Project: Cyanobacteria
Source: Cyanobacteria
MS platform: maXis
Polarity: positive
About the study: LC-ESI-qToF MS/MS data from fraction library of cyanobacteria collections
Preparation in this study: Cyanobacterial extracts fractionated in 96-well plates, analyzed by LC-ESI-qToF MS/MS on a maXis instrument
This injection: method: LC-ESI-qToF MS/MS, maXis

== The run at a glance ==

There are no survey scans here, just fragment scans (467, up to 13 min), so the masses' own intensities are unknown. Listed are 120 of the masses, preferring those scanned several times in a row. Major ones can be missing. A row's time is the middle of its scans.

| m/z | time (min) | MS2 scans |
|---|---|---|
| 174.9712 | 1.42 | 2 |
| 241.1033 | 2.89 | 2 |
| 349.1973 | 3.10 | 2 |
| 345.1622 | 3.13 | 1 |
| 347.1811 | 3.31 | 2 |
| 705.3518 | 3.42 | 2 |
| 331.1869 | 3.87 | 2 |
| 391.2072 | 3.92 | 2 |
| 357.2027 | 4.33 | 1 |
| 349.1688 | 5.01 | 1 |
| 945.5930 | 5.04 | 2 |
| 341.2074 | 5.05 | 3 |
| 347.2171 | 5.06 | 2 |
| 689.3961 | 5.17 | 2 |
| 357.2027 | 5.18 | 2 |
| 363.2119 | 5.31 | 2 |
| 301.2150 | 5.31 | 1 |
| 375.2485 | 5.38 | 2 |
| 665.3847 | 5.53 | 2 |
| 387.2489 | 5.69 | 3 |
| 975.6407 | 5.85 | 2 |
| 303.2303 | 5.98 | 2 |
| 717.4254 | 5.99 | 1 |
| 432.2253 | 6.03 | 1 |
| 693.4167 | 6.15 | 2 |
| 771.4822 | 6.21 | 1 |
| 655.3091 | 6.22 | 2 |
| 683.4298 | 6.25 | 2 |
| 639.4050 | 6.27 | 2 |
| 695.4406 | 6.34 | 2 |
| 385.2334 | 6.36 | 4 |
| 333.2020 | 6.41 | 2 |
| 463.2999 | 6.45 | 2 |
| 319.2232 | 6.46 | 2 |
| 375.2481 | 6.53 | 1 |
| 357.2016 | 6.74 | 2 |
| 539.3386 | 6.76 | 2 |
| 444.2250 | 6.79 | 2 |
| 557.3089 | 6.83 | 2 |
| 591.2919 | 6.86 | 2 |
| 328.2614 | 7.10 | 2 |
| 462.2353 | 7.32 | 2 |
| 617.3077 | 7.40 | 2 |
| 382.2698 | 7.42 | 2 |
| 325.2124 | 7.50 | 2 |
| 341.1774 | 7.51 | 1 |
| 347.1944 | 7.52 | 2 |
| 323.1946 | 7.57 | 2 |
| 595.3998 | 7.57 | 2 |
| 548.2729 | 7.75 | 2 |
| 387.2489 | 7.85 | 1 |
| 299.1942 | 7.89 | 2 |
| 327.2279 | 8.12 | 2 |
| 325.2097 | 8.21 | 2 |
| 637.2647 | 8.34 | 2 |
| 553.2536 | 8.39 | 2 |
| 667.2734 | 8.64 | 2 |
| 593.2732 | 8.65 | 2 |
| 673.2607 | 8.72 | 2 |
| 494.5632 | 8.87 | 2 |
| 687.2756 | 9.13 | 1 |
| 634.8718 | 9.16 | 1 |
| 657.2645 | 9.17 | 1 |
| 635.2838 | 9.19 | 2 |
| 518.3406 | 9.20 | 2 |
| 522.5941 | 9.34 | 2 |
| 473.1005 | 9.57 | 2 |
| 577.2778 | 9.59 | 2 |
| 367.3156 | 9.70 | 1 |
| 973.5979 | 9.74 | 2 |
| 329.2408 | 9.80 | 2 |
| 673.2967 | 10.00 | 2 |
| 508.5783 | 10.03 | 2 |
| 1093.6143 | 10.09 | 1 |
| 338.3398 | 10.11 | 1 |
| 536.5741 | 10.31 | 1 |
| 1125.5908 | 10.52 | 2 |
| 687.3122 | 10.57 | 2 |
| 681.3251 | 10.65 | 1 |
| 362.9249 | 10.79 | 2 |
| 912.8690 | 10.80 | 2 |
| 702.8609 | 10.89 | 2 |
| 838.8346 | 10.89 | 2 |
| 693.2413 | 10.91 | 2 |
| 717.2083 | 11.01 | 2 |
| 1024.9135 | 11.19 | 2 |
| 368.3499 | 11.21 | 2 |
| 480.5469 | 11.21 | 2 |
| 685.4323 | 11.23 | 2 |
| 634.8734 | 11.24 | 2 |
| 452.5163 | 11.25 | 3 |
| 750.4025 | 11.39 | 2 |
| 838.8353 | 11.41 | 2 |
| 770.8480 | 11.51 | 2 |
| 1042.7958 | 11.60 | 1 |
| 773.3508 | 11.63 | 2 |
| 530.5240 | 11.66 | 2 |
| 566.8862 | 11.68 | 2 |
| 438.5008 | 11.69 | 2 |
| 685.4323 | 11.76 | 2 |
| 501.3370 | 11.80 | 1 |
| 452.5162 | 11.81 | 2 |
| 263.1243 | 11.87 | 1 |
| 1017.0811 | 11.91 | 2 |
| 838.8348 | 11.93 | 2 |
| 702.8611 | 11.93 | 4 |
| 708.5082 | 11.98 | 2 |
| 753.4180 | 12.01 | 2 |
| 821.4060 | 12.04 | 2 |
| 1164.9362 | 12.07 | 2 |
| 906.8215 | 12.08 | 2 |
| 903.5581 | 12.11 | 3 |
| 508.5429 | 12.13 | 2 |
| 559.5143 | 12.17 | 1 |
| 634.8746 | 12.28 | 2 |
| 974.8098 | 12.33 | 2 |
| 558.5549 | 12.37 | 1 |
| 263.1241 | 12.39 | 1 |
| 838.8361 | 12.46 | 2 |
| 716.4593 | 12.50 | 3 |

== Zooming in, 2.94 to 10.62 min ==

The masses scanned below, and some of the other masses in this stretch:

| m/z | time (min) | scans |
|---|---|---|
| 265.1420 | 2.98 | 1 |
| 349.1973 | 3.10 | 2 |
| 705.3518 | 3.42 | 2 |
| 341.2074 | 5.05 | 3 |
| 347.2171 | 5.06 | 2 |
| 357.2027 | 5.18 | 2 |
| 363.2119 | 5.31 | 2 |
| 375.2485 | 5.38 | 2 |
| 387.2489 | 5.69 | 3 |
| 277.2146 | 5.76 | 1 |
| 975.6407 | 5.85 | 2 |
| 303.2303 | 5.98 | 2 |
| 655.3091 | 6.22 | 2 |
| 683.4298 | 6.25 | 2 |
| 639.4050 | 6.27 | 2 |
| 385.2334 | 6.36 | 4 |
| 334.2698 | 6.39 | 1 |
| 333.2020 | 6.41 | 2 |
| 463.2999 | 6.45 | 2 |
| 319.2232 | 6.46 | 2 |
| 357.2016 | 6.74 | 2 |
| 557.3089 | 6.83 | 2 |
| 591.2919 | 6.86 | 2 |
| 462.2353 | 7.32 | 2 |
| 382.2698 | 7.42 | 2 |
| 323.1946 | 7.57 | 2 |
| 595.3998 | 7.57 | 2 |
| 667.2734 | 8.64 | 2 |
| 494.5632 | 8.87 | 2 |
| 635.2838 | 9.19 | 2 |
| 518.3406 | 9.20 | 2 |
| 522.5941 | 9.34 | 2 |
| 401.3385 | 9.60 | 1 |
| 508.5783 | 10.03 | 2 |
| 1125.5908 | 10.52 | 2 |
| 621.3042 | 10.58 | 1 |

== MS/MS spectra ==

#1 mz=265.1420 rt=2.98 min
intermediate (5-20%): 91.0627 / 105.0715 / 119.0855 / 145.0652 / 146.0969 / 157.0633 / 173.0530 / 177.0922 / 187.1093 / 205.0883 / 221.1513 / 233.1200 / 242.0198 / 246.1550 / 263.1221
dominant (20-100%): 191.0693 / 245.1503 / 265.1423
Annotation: Tentative composition C15H21O4+.

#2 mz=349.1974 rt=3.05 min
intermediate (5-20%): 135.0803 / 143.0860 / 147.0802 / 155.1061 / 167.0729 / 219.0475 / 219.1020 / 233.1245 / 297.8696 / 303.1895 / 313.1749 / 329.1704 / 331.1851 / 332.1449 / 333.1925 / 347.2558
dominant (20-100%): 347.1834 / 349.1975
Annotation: Tentative composition C18H30NaO5+. This scan alone may not settle the call.

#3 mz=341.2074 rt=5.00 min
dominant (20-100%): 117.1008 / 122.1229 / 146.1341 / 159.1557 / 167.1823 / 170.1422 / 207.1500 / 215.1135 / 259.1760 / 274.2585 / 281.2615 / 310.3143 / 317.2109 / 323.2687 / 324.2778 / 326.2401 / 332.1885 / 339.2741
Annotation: Tentative composition C20H30NaO3+. This ion alone may not settle the call.

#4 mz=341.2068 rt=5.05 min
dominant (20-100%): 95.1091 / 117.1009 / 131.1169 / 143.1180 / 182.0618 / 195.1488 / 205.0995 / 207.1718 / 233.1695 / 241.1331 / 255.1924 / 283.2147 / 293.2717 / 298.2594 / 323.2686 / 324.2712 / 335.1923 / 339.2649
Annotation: Tentative composition C20H30NaO3+. This ion alone may not settle the call.

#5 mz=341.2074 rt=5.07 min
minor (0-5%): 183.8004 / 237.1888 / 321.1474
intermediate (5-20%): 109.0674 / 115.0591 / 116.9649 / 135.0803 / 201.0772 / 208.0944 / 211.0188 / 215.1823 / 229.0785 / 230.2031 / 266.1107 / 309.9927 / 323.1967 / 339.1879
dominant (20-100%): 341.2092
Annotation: Tentative composition C20H30NaO3+. This ion alone may not settle the call.

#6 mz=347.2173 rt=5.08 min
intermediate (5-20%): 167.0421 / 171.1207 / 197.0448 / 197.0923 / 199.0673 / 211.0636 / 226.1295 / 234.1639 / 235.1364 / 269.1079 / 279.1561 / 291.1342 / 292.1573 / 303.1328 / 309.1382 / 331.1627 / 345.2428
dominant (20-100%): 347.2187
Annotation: Tentative composition C16H31N2O6+. This spectrum alone may not be enough to confirm it.

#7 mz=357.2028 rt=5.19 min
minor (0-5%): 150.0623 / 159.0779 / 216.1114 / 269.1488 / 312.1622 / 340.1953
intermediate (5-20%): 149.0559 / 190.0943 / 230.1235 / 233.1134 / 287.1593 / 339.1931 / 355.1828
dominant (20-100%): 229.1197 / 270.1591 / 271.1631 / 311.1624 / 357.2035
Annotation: Tentative composition C20H30NaO4+. This scan alone may not settle the call. Confidence 0.71.
Peak formulas, by exact mass:
- m/z 357.2035 C20H30NaO4+ (precursor)
- m/z 339.1931 C20H28NaO3+
- m/z 311.1624 C18H24NaO3+
- m/z 287.1593 C16H24NaO3+
- m/z 269.1488 C16H22NaO2+
- m/z 233.1134 C12H18NaO3+
- m/z 159.0779 C9H12NaO+
- m/z 149.0559 C7H10NaO2+

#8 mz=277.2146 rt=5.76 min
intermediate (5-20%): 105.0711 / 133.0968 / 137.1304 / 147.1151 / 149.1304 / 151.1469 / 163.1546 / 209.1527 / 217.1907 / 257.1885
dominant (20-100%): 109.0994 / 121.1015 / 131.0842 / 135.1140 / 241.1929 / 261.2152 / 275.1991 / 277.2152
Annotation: Tentative composition C18H29O2+.

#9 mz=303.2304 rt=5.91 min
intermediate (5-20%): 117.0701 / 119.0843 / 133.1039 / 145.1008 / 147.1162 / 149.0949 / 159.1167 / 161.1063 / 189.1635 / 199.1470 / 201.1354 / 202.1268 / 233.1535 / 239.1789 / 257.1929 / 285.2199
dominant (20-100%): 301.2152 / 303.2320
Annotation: Tentative composition C20H31O2+.

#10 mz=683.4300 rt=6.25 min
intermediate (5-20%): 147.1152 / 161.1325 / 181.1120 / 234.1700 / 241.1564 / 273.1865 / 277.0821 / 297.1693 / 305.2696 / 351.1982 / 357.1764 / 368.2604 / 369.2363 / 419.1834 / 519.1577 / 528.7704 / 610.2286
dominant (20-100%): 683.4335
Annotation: Tentative composition C35H64NaO11+. This ion alone may not settle the call. Confidence 0.67.
Peak formulas, by exact mass:
- m/z 683.4335 C35H64NaO11+ (precursor)
- m/z 357.1764 C14H29O10+
- m/z 305.2696 C17H37O4+
- m/z 273.1865 C18H25O2+
- m/z 161.1325 C12H17+

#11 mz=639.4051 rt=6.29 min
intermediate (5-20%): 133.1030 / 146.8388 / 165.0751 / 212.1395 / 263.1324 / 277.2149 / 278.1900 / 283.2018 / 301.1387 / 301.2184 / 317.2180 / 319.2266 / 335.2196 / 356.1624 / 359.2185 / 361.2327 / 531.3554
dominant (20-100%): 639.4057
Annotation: [M+Na]+ of C33H60O10; a weak lead is Nonoxynol-9, CCCCCCCCCc1ccc(OCCOCCOCCOCCOCCOCCOCCOCCOCCO)cc1 or something close to it. This ion alone may not settle the call. Confidence 0.63.
Peak formulas, by exact mass:
- m/z 639.4057 C33H60NaO10+ (precursor)
- m/z 361.2327 C20H34NaO4+
- m/z 359.2185 C20H32NaO4+
- m/z 301.2184 C20H29O2+
- m/z 283.2018 C18H28NaO+
- m/z 165.0751 C6H13O5+
- m/z 133.1030 C10H13+

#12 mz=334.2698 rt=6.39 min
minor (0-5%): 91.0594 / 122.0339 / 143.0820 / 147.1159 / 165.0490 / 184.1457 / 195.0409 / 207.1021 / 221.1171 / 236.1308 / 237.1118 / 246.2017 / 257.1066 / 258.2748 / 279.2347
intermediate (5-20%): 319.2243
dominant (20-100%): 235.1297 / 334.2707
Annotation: Tentative composition C19H37NNaO2+. This ion alone may not settle the call.

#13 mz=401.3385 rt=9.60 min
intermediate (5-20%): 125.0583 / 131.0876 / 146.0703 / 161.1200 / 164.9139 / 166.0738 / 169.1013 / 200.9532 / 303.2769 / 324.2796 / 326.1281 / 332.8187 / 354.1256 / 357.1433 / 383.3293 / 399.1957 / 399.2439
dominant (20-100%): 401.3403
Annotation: Tentative composition C27H45O2+. This scan alone may not settle the call.

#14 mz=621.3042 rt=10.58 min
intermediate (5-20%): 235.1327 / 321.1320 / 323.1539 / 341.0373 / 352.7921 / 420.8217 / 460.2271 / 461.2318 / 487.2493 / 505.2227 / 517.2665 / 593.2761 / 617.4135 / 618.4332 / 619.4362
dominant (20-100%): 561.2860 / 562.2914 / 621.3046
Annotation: Tentative composition C34H46NaO9+. Confidence 0.58.
Peak formulas, by exact mass:
- m/z 621.3046 C34H46NaO9+ (precursor)
- m/z 593.2761 C32H42NaO9+
- m/z 505.2227 C28H34NaO7+

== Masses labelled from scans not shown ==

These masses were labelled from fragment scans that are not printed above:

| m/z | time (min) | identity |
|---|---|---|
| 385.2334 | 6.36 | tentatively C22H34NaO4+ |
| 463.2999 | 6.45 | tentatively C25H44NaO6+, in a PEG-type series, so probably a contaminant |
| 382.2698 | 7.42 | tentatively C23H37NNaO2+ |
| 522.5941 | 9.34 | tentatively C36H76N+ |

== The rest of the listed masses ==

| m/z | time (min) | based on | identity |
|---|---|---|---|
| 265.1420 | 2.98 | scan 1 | tentatively C15H21O4+ |
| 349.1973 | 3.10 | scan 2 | tentatively C18H30NaO5+ |
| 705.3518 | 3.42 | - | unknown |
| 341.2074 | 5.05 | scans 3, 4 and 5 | tentatively C20H30NaO3+ |
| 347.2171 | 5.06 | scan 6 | tentatively C16H31N2O6+ |
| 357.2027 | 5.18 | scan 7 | tentatively C20H30NaO4+ |
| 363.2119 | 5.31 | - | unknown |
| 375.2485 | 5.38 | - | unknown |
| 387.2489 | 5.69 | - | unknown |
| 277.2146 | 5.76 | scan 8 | tentatively C18H29O2+ |
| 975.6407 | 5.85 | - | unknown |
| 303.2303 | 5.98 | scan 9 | tentatively C20H31O2+ |
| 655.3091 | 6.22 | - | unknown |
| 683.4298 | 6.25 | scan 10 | tentatively C35H64NaO11+, in a PEG-type series, so probably a contaminant |
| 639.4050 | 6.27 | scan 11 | tentatively Nonoxynol-9 or an isomer, C33H60O10 [M+Na]+, usually a lab contaminant |
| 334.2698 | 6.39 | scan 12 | tentatively C19H37NNaO2+ |
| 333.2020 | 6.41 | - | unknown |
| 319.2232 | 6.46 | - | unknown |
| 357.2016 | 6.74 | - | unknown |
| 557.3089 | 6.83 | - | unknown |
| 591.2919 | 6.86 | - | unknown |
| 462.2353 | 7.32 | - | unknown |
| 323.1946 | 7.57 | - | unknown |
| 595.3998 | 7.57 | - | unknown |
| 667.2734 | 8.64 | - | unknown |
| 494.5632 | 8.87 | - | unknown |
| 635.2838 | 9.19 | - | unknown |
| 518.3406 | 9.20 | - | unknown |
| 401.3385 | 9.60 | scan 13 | tentatively C27H45O2+ |
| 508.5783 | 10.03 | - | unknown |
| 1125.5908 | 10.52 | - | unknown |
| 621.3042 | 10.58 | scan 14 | tentatively C34H46NaO9+ |